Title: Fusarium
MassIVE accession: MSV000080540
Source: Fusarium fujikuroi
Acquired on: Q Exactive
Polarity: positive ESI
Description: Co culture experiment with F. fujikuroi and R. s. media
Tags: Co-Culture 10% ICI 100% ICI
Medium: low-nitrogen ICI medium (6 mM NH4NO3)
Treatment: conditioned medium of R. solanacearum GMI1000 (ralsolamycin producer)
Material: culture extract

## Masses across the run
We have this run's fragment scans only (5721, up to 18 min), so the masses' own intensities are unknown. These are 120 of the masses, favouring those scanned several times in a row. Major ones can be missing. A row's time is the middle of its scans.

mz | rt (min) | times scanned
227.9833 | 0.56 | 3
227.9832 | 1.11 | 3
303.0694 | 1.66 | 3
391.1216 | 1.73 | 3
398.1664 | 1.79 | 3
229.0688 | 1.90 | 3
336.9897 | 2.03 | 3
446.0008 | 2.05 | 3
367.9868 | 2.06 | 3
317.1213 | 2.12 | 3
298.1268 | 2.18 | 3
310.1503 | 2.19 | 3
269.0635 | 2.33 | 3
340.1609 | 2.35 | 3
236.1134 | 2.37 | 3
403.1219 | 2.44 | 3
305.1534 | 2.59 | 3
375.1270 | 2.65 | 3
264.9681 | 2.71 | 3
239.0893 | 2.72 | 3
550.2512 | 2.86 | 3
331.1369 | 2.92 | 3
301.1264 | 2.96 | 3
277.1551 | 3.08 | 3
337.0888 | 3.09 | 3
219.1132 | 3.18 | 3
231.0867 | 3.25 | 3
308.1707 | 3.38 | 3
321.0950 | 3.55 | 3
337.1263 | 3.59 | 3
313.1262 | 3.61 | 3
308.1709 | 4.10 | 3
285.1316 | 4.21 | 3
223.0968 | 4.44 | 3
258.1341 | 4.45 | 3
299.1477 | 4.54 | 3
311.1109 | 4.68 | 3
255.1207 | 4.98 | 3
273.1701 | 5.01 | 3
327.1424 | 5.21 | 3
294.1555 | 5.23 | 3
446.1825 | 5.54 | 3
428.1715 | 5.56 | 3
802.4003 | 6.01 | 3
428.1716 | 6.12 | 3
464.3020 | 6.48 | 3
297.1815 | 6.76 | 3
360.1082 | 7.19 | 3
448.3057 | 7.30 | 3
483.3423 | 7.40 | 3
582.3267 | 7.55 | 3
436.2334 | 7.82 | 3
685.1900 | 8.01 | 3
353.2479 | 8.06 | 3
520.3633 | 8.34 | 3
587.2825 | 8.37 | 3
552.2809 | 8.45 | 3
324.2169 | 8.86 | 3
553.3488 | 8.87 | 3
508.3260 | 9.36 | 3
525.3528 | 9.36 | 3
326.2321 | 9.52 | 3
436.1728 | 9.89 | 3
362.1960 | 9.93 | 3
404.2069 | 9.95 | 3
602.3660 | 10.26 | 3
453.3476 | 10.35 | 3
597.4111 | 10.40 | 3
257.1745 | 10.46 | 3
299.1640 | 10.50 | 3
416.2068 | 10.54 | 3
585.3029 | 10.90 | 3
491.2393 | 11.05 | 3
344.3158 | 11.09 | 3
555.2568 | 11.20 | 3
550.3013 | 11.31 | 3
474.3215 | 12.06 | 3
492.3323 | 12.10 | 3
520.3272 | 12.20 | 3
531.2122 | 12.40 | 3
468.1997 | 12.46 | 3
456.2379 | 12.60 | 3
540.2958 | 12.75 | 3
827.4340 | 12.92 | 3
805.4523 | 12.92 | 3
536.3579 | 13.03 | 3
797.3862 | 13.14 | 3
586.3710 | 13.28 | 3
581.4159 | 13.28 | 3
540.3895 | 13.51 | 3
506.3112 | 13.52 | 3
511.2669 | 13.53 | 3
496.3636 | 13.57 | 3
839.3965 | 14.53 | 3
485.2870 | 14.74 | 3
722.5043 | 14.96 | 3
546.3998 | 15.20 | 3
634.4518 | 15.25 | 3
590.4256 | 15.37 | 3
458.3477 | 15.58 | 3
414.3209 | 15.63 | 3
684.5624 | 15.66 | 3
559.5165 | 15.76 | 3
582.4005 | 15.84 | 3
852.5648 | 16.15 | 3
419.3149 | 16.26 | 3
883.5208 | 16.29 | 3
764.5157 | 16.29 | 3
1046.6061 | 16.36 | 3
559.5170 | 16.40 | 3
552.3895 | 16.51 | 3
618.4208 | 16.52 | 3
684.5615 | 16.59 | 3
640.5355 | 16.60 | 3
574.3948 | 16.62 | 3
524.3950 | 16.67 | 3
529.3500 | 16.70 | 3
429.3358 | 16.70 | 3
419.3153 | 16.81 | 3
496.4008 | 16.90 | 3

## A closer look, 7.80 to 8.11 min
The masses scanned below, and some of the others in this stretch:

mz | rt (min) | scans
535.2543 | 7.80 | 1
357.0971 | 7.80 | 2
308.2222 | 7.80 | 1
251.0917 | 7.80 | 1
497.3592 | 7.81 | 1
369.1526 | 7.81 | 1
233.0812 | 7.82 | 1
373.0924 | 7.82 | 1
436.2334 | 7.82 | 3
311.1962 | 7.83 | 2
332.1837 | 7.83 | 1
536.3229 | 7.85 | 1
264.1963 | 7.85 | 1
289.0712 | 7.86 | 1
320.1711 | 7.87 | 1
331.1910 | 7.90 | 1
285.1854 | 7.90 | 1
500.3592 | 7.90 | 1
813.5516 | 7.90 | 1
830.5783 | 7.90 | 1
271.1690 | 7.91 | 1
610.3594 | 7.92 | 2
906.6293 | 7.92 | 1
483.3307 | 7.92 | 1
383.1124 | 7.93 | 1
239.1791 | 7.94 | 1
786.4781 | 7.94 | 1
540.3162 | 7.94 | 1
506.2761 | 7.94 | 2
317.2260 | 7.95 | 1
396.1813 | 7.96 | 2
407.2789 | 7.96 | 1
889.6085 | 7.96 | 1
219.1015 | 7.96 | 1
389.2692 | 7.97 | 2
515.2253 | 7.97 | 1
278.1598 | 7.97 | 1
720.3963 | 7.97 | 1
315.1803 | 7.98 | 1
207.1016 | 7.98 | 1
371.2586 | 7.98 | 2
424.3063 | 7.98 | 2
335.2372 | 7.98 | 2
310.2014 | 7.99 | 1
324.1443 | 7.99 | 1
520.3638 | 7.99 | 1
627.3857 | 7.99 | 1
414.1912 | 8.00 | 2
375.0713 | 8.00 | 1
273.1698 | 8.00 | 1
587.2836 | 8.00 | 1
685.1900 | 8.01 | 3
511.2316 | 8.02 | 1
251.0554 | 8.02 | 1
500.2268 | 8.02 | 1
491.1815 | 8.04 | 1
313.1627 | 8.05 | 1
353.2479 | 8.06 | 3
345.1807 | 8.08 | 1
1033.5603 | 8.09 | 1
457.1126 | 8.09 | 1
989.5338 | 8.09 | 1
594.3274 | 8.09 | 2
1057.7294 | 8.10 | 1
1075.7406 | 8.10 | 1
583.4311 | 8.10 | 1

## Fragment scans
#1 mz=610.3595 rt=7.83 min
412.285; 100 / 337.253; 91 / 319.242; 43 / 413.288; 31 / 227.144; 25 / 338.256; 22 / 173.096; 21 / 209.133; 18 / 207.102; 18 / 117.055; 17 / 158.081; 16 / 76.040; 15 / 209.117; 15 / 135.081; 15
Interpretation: Candidate ion formulas, none certain: C32H52NO10+ 0.46. Small ions: 158.081 C7H12NO3+, 135.081 C9H11O+, 117.055 C5H9O3+.

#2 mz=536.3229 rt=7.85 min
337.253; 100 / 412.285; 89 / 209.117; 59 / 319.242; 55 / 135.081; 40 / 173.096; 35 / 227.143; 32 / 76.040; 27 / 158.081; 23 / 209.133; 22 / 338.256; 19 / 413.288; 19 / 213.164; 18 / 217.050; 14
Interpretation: Best ion formula, uncertain: C29H46NO8+. (p = 0.51).
Peak assignments:
76.040 = C2H6NO2+
135.081 = C9H11O+
158.081 = C7H12NO3+
173.096 = C12H13O+
209.117 = C12H17O3+
209.133 = C16H17+
213.164 = C16H21+
217.050 = C12H9O4+
227.143 = C16H19O+
337.253 = C24H33O+ (C5H13NO7 lost)
412.285 = C26H38NO3+ (C3H8O5 lost)

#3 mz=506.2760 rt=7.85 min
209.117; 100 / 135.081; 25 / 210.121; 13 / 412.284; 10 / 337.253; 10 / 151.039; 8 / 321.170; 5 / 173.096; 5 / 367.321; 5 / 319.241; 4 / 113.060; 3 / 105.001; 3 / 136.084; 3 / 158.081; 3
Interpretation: Small ions: 135.081 C9H11O+.

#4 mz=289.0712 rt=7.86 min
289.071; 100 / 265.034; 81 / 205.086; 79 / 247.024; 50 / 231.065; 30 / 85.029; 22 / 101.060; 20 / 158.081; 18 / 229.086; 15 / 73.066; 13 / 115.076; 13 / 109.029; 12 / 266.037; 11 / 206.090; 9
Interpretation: Small ions: 109.029 C6H5O2+, 101.060 C5H9O2+, 85.029 C4H5O2+, 73.066 C4H9O+.

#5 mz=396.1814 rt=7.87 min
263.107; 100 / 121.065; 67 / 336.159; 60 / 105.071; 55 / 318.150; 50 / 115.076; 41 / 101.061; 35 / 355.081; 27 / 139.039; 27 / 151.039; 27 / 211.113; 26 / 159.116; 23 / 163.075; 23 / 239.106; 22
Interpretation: Likely formula C23H25NO5 ([M+H]+, ion C23H26NO5+). A better scan would help confirm this. (p = 0.75).
Peak assignments:
101.061 = C5H9O2+
105.071 = C8H9+
115.076 = C6H11O2+
121.065 = C8H9O+
139.039 = C7H7O3+
151.039 = C8H7O3+
163.075 = C10H11O2+
211.113 = C15H15O+ (C8H11NO4 lost)
239.106 = C16H15O2+ (C7H11NO3 lost)
263.107 = C18H15O2+ (C5H11NO3 lost)
318.150 = C21H20NO2+ (C2H6O3 lost)

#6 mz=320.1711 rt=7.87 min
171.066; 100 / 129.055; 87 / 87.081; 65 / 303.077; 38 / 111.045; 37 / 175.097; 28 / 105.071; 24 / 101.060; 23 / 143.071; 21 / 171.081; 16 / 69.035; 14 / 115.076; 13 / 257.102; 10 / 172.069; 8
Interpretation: Likely formula C14H22O7 ([M+NH4]+, ion C14H26NO7+). (p = 0.93).
Peak assignments:
69.035 = C4H5O+
87.081 = C5H11O+
101.060 = C5H9O2+
105.071 = C8H9+
111.045 = C6H7O2+
115.076 = C6H11O2+
129.055 = C6H9O3+ (C8H17NO4 lost)
143.071 = C7H11O3+ (C7H15NO4 lost)
171.066 = C8H11O4+ (C6H15NO3 lost)
171.081 = C12H11O+
175.097 = C8H15O4+ (C6H11NO3 lost)
257.102 = C12H17O6+

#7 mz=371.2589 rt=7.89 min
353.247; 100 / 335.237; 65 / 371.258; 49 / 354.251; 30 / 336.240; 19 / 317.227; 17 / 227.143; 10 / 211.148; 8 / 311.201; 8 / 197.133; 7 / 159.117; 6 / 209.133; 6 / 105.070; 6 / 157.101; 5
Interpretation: Likely formula C24H38O5 ([M+H-2H2O]+, ion C24H35O3+). (p = 0.74). Class: Steroids and steroid derivatives.
Possible structures for C24H38O5 [M+H-2H2O]+ (probability):
CC(CCC(=O)O)C1CCC2C3C(=CC(O)C12C)C1(C)CCC(O)CC1CC3O 0.12
CC(CCC(=O)O)C1CCC2C3C(=O)C(O)C4CC(O)CCC4(C)C3CCC12C 0.10
CC(CCC(=O)O)C1CCC2C3C(O)C=C4CC(O)CCC4(C)C3C(O)CC12C 0.03
something else 0.75
Peak assignments:
105.070 = C8H9+
157.101 = C12H13+
159.117 = C12H15+
197.133 = C15H17+ (C9H18O3 lost)
209.133 = C16H17+ (C8H18O3 lost)
211.148 = C16H19+ (C8H16O3 lost)
227.143 = C16H19O+ (C8H16O2 lost)
311.201 = C21H27O2+ (C3H8O lost)
317.227 = C24H29+ (3 H2O lost)
335.237 = C24H31O+ (2 H2O lost)
353.247 = C24H33O2+ (H2O lost)
371.258 = precursor

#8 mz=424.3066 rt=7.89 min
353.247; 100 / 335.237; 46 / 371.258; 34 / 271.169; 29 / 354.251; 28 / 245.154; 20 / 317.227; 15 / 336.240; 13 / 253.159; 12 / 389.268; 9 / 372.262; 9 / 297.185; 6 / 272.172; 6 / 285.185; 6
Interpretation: Elutes with scan 7, and the two masses fit one molecule, C24H38O5, as [M+H-2H2O]+ there and [M+NH4]+ here. [M+NH4]+ of C24H38O5; best candidate, uncertain: 7-Ketodeoxycholic acid, CC(CCC(=O)O)C1CCC2C3C(=O)CC4CC(O)CCC4(C)C3CC(O)C12C. (p = 0.66). Class: Steroids and steroid derivatives.
Possible structures for C24H38O5 [M+NH4]+ (probability):
7-Ketodeoxycholic acid, CC(CCC(=O)O)C1CCC2C3C(=O)CC4CC(O)CCC4(C)C3CC(O)C12C 0.66
something else 0.34
Peak assignments:
335.237 = C24H31O+
353.247 = C24H33O2+
371.258 = C24H35O3+ (2 H2O + NH3 lost)
389.268 = C24H37O4+ (H2O + NH3 lost)

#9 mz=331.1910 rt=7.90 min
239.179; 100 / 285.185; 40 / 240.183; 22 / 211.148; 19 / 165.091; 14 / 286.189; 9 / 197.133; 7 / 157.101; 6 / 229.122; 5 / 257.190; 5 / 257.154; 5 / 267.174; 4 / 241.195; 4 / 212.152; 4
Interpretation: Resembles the [M+H]+ spectrum of Gibberellin A12 (C=C1CC23CC1CCC2C1(C)CCCC(C)(C(=O)O)C1C3C(=O)O, m/z 333.2060); the precursor differs by -H2. 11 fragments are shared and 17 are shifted. Formula C20H26O4, [M+H]+. Treat the relationship as a lead only.
Peak assignments:
157.101 = C12H13+ (C8H14O4 lost)
197.133 = C15H17+ (C5H10O4 lost)
211.148 = C16H19+ (C4H8O4 lost)
229.122 = C15H17O2+ (C5H10O2 lost)
239.179 = C18H23+ (C2H4O4 lost)
241.195 = C18H25+ (C2H2O4 lost)
257.190 = C18H25O+ (C2H2O3 lost)
267.174 = C19H23O+ (CH2O2 + H2O lost)
285.185 = C19H25O2+ (CH2O2 lost)

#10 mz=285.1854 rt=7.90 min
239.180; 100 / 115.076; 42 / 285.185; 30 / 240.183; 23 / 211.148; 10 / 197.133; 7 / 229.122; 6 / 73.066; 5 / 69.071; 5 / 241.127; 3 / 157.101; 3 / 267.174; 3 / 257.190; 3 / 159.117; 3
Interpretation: Composition C19H25O2+; not identified further. (p = 1.00).
Peak assignments:
69.071 = C5H9+
73.066 = C4H9O+
115.076 = C6H11O2+ (C13H14 lost)
197.133 = C15H17+ (C4H8O2 lost)
211.148 = C16H19+ (C3H6O2 lost)
229.122 = C15H17O2+ (C4H8 lost)
239.180 = C18H23+ (CH2O2 lost)
285.185 = precursor

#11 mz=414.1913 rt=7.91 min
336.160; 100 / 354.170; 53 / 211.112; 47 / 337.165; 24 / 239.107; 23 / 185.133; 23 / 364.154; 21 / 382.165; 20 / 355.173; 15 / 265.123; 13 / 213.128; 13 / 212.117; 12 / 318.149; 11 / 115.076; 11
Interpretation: Likely formula C23H27NO6 ([M+H]+, ion C23H28NO6+). (p = 0.88).
Peak assignments:
115.076 = C6H11O2+
185.133 = C14H17+
211.112 = C15H15O+
213.128 = C15H17O+
239.107 = C16H15O2+ (C7H13NO4 lost)
265.123 = C18H17O2+ (C5H11NO4 lost)
318.149 = C21H20NO2+
336.160 = C21H22NO3+ (C2H6O3 lost)
354.170 = C21H24NO4+ (C2H4O2 lost)
364.154 = C22H22NO4+
382.165 = C22H24NO5+ (CH4O lost)

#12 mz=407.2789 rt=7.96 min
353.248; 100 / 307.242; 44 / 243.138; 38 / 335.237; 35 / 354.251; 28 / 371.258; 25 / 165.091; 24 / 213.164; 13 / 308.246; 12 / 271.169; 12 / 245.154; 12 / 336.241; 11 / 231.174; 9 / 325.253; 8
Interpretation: Comes out with scan 8, and the two masses fit one molecule, C24H38O5, as [M+NH4]+ there and [M+H]+ here. Without that clue: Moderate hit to 3-alpha-7-beta-12-keto, CC(CCC(=O)O)C1CCC2C3C(O)CC4CC(O)CCC4(C)C3CC(=O)C12C; C24H38O5 as [M+H]+. The formula is firmer than the structure.
Peak assignments:
213.164 = C16H21+ (C8H18O5 lost)
231.174 = C16H23O+ (C8H16O4 lost)
245.154 = C16H21O2+ (C8H18O3 lost)
307.242 = C23H31+
325.253 = C23H33O+
335.237 = C24H31O+
353.248 = C24H33O2+ (3 H2O lost)
371.258 = C24H35O3+ (2 H2O lost)

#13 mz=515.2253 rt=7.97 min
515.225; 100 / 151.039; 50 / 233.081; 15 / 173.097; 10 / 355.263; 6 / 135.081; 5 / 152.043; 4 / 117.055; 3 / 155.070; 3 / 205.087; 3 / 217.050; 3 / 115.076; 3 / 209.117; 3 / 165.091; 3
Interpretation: Best ion formula, uncertain: C26H36NaO9+. Another ion of the same compound would help confirm this. (p = 0.65).
Peak assignments:
115.076 = C6H11O2+
117.055 = C5H9O3+
135.081 = C9H11O+
151.039 = C8H7O3+
155.070 = C8H11O3+
165.091 = C10H13O2+
173.097 = C12H13O+
205.087 = C12H13O3+
209.117 = C12H17O3+
217.050 = C12H9O4+
233.081 = C13H13O4+
515.225 = precursor

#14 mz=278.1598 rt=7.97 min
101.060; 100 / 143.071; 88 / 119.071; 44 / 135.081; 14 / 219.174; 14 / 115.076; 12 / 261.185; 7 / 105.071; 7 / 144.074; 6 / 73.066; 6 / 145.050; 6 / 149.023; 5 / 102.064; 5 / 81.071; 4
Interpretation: Likely formula C12H20O6 ([M+NH4]+, ion C12H24NO6+). (p = 0.97).
Peak assignments:
73.066 = C4H9O+
81.071 = C6H9+ (C6H15NO6 lost)
101.060 = C5H9O2+ (C7H15NO4 lost)
105.071 = C8H9+
115.076 = C6H11O2+ (C6H13NO4 lost)
119.071 = C5H11O3+ (C7H13NO3 lost)
135.081 = C9H11O+
143.071 = C7H11O3+ (C5H13NO3 lost)
145.050 = C6H9O4+ (C6H15NO2 lost)
149.023 = C8H5O3+

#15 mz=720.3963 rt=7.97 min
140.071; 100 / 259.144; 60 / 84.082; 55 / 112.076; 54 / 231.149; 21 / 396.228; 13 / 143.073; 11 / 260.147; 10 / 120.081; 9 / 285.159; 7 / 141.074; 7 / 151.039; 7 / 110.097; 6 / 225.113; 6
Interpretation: Small ions: 140.071 C7H10NO2+, 120.081 C8H10N+, 112.076 C6H10NO+, 110.097 C7H12N+, 84.082 C5H10N+. Commonly read as 84.082 (lysine or pipecolate immonium), though other structures fit.

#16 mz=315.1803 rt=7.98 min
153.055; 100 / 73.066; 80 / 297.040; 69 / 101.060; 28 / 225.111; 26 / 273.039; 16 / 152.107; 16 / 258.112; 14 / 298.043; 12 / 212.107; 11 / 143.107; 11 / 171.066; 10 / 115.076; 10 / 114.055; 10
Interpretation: Small ions: 143.107 C8H15O2+, 115.076 C6H11O2+, 114.055 C5H8NO2+, 101.060 C5H9O2+.

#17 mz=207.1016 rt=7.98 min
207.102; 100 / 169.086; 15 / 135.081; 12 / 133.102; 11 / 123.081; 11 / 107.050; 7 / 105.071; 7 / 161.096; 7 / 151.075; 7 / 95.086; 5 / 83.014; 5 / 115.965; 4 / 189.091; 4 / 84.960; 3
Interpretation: The ion is best explained as C12H15O3+.
Peak assignments:
83.014 = C4H3O2+ (C8H12O lost)
95.086 = C7H11+ (C5H4O3 lost)
105.071 = C8H9+ (C4H6O3 lost)
107.050 = C7H7O+ (C5H8O2 lost)
123.081 = C8H11O+ (C4H4O2 lost)
133.102 = C10H13+ (C2H2O3 lost)
135.081 = C9H11O+ (C3H4O2 lost)
151.075 = C9H11O2+ (C3H4O lost)
161.096 = C11H13O+ (CH2O2 lost)
169.086 = C9H13O3+ (C3H2 lost)
189.091 = C12H13O2+ (H2O lost)
207.102 = precursor

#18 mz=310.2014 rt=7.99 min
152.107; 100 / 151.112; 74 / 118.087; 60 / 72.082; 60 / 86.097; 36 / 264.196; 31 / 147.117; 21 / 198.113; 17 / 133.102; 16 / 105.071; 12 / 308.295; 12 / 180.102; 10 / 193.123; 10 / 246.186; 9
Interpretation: Likely formula C17H27NO4 ([M+H]+, ion C17H28NO4+). (p = 0.98).
Peak assignments:
72.082 = C4H10N+
86.097 = C5H12N+
105.071 = C8H9+
118.087 = C5H12NO2+ (C12H16O2 lost)
133.102 = C10H13+ (C7H15NO4 lost)
147.117 = C11H15+ (C6H13NO4 lost)
151.112 = C10H15O+ (C7H13NO3 lost)
152.107 = C9H14NO+ (C8H14O3 lost)
180.102 = C10H14NO2+ (C7H14O2 lost)
193.123 = C12H17O2+ (C5H11NO2 lost)
198.113 = C10H16NO3+ (C7H12O lost)
246.186 = C16H24NO+ (CH2O2 + H2O lost)
264.196 = C16H26NO2+ (CH2O2 lost)

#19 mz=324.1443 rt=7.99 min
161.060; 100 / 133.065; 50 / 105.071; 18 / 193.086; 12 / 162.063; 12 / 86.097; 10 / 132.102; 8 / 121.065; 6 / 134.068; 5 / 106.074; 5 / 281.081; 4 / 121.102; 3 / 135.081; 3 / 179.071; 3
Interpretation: Composition C16H22NO6+; not identified further. (p = 0.99).
Peak assignments:
86.097 = C5H12N+
105.071 = C8H9+
121.065 = C8H9O+
132.102 = C6H14NO2+ (C10H8O4 lost)
133.065 = C9H9O+ (C7H13NO5 lost)
161.060 = C10H9O2+ (C6H13NO4 lost)
193.086 = C11H13O3+ (C5H9NO3 lost)

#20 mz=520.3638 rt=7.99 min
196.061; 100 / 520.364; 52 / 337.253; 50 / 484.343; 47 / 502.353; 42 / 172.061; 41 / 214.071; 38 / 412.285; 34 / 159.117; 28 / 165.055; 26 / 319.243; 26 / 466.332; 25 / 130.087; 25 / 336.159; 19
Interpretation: Best ion formula, uncertain: C30H50NO6+. Another ion of the same compound would help confirm this. (p = 0.79).
Peak assignments:
130.087 = C6H12NO2+
159.117 = C12H15+
165.055 = C9H9O3+
172.061 = C7H10NO4+
196.061 = C9H10NO4+
214.071 = C9H12NO5+
336.159 = C18H24O6+•
412.285 = C23H40O6+•
466.332 = C30H44NO3+ (3 H2O lost)
484.343 = C30H46NO4+ (2 H2O lost)
502.353 = C30H48NO5+ (H2O lost)
520.364 = precursor

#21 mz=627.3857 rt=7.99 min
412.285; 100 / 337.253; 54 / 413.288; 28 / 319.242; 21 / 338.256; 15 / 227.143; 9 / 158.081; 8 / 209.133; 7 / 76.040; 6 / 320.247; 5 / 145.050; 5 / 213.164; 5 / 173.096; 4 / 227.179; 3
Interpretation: Best ion formula, uncertain: C32H55N2O10+. (p = 0.65).
Peak assignments:
76.040 = C2H6NO2+
145.050 = C6H9O4+
158.081 = C7H12NO3+
209.133 = C16H17+
213.164 = C16H21+
227.143 = C16H19O+
319.242 = C24H31+
337.253 = C24H33O+
412.285 = C23H40O6+•

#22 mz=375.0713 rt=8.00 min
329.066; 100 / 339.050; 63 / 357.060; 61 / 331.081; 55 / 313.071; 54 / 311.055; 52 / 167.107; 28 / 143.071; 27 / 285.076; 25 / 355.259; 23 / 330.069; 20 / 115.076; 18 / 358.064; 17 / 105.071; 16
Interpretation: Composition C18H15O9+; not identified further. (p = 0.99).
Peak assignments:
105.071 = C8H9+
285.076 = C16H13O5+ (C2H2O4 lost)
311.055 = C17H11O6+ (CH2O2 + H2O lost)
313.071 = C17H13O6+ (CH2O3 lost)
329.066 = C17H13O7+ (CH2O2 lost)
331.081 = C17H15O7+ (CO2 lost)
339.050 = C18H11O7+ (2 H2O lost)
357.060 = C18H13O8+ (H2O lost)

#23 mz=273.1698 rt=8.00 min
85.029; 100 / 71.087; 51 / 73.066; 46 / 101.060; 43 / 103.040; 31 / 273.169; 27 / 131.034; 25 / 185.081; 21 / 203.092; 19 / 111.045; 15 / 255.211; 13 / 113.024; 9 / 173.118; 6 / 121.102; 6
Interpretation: Small ions: 173.118 C9H17O3+, 121.102 C9H13+, 113.024 C5H5O3+, 111.045 C6H7O2+, 103.040 C4H7O3+, 101.060 C5H9O2+, 85.029 C4H5O2+, 73.066 C4H9O+.

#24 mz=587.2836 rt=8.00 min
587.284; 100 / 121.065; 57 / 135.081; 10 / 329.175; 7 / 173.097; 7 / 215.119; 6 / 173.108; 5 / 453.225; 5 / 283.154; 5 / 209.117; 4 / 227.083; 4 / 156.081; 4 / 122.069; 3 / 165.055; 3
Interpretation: Likely formula C30H44O10 ([M+Na]+, ion C30H44NaO10+). Another ion of the same compound would help confirm this. (p = 0.86).
Peak assignments:
121.065 = C8H9O+
135.081 = C9H11O+
165.055 = C9H9O3+
173.097 = C12H13O+
209.117 = C12H17O3+
283.154 = C15H23O5+
453.225 = C25H34NaO6+ (C5H10O4 lost)
587.284 = precursor

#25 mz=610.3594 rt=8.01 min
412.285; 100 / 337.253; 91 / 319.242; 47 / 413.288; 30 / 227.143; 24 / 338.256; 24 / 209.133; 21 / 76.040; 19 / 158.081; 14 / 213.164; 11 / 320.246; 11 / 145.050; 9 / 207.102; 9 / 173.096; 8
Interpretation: Small ions: 76.040 C2H6NO2+.

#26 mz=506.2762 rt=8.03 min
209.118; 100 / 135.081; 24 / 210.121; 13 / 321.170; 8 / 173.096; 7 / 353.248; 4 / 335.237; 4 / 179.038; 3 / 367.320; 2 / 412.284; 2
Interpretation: Small ions: 135.081 C9H11O+.

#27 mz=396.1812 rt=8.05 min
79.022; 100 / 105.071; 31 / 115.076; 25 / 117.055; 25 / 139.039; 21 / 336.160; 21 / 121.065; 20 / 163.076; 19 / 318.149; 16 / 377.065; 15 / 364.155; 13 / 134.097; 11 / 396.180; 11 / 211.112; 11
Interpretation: Likely formula C23H25NO5 ([M+H]+, ion C23H26NO5+). A better scan would help confirm this. (p = 0.74).
Peak assignments:
105.071 = C8H9+
115.076 = C6H11O2+
117.055 = C5H9O3+
121.065 = C8H9O+
134.097 = C9H12N+
139.039 = C7H7O3+
163.076 = C10H11O2+
211.112 = C15H15O+ (C8H11NO4 lost)
318.149 = C21H20NO2+ (C2H6O3 lost)
336.160 = C21H22NO3+ (C2H4O2 lost)
364.155 = C22H22NO4+ (CH4O lost)
396.180 = precursor

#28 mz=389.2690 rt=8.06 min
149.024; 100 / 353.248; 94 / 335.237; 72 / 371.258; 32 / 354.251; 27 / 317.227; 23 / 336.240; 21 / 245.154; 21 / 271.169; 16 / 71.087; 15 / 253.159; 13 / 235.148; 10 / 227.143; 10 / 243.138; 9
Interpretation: Appears at about the same time as scan 8, and together they fit one molecule, C24H38O5, as [M+NH4]+ there and [M+H-H2O]+ here. So this ion is probably C24H37O4+.
Peak assignments:
71.087 = C5H11+
149.024 = C8H5O3+
227.143 = C16H19O+ (C8H18O3 lost)
243.138 = C16H19O2+ (C8H18O2 lost)
245.154 = C16H21O2+ (C8H16O2 lost)
271.169 = C18H23O2+ (C6H14O2 lost)
317.227 = C24H29+
335.237 = C24H31O+ (3 H2O lost)
353.248 = C24H33O2+ (2 H2O lost)
371.258 = C24H35O3+ (H2O lost)

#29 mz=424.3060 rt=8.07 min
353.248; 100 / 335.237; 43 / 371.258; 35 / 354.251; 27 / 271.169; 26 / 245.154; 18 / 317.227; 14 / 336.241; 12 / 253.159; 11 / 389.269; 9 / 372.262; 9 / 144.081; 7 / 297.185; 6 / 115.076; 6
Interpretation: Comes out with scan 7, and the two masses fit one molecule, C24H38O5, as [M+H-2H2O]+ there and [M+NH4]+ here. [M+NH4]+ of C24H38O5; best candidate, uncertain: 7-Ketodeoxycholic acid, CC(CCC(=O)O)C1CCC2C3C(=O)CC4CC(O)CCC4(C)C3CC(O)C12C. (p = 0.65).
Possible structures for C24H38O5 [M+NH4]+ (probability):
7-Ketodeoxycholic acid, CC(CCC(=O)O)C1CCC2C3C(=O)CC4CC(O)CCC4(C)C3CC(O)C12C 0.65
something else 0.35
Peak assignments:
115.076 = C6H11O2+
335.237 = C24H31O+
353.248 = C24H33O2+
371.258 = C24H35O3+ (2 H2O + NH3 lost)
389.269 = C24H37O4+ (H2O + NH3 lost)

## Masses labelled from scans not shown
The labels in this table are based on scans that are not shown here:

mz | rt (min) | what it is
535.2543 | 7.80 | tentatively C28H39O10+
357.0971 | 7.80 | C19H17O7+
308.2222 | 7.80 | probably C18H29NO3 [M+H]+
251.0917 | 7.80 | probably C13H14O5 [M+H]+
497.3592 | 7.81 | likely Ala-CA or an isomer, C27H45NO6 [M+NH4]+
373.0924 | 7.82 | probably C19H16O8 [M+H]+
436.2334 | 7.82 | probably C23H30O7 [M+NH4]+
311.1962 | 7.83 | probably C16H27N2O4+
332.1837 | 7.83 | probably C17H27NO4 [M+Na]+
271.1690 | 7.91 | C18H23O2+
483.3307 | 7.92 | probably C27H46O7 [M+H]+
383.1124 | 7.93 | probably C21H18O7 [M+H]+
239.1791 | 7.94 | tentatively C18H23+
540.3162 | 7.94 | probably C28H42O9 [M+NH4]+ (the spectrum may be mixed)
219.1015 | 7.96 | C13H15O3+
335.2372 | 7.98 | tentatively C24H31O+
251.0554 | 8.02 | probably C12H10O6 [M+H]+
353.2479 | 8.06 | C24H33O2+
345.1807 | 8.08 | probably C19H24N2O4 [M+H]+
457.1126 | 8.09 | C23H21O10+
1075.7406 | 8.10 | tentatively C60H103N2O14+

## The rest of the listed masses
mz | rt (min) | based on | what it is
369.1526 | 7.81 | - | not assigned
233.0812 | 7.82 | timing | probably [M+H-H2O]+ of the molecule that gives 251.0917 (C13H14O5)
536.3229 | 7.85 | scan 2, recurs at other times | tentatively C29H46NO8+ (perhaps background, or a peak's tail)
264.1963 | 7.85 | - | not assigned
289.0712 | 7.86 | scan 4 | not assigned
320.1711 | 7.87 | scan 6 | probably C14H22O7 [M+NH4]+
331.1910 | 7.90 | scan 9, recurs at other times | probably C20H26O4 [M+H]+ (perhaps background, or a peak's tail)
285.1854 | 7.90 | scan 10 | C19H25O2+
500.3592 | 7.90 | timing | probably [M+NH4]+ of the molecule that gives 483.3307 (C27H46O7)
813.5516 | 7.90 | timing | probably [2M+H]+ of the molecule that gives 407.2789 (tentatively 3-alpha-7-beta-12-keto or an isomer)
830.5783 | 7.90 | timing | probably [2M+NH4]+ of the molecule that gives 407.2789 (tentatively 3-alpha-7-beta-12-keto or an isomer)
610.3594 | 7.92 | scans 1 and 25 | not assigned
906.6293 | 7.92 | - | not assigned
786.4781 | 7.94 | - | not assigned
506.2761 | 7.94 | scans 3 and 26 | not assigned
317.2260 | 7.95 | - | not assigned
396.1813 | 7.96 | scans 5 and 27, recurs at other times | probably C23H25NO5 [M+H]+ (perhaps background, or a peak's tail)
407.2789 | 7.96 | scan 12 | tentatively 3-alpha-7-beta-12-keto or an isomer, C24H38O5 [M+H]+
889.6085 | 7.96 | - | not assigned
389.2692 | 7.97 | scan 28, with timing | probably [M+H-H2O]+ of the molecule that gives 407.2789 (tentatively 3-alpha-7-beta-12-keto or an isomer)
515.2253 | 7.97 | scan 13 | tentatively C26H36NaO9+
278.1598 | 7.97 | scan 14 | probably C12H20O6 [M+NH4]+
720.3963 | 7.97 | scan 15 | not assigned
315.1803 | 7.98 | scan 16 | not assigned
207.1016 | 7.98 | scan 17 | C12H15O3+
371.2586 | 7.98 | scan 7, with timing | probably [M+H-2H2O]+ of the molecule that gives 407.2789 (tentatively 3-alpha-7-beta-12-keto or an isomer)
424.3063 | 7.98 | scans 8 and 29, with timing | tentatively 7-Ketodeoxycholic acid, C24H38O5 [M+NH4]+, though it may just be [M+NH4]+ of the molecule that gives 407.2789 (tentatively 3-alpha-7-beta-12-keto or an isomer)
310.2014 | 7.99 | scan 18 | probably C17H27NO4 [M+H]+
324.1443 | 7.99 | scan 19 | C16H22NO6+
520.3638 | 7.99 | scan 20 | tentatively C30H50NO6+
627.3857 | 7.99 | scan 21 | tentatively C32H55N2O10+
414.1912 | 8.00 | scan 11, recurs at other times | probably C23H27NO6 [M+H]+ (perhaps background, or a peak's tail)
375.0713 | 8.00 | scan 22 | C18H15O9+
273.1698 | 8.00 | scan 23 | not assigned
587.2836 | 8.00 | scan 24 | probably C30H44O10 [M+Na]+
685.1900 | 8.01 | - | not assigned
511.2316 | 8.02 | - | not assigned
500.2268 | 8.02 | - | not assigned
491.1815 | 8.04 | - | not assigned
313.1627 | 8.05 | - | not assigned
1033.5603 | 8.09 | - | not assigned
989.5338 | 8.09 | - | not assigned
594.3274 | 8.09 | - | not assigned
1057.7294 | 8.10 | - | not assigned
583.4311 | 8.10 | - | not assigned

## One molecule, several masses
- At 7.80 min, 2 masses probably come from one molecule, C13H14O5: 251.0917 [M+H]+ and 233.0812 [M+H-H2O]+.
- At 7.92 min, 2 masses probably come from one molecule, C27H46O7: 483.3307 [M+H]+ and 500.3592 [M+NH4]+.
- At 7.96 min, 5 masses probably come from one molecule, tentatively 3-alpha-7-beta-12-keto or an isomer (C24H38O5): 407.2789 [M+H]+, 389.2692 [M+H-H2O]+, 371.2586 [M+H-2H2O]+, 813.5516 [2M+H]+ and 830.5783 [2M+NH4]+.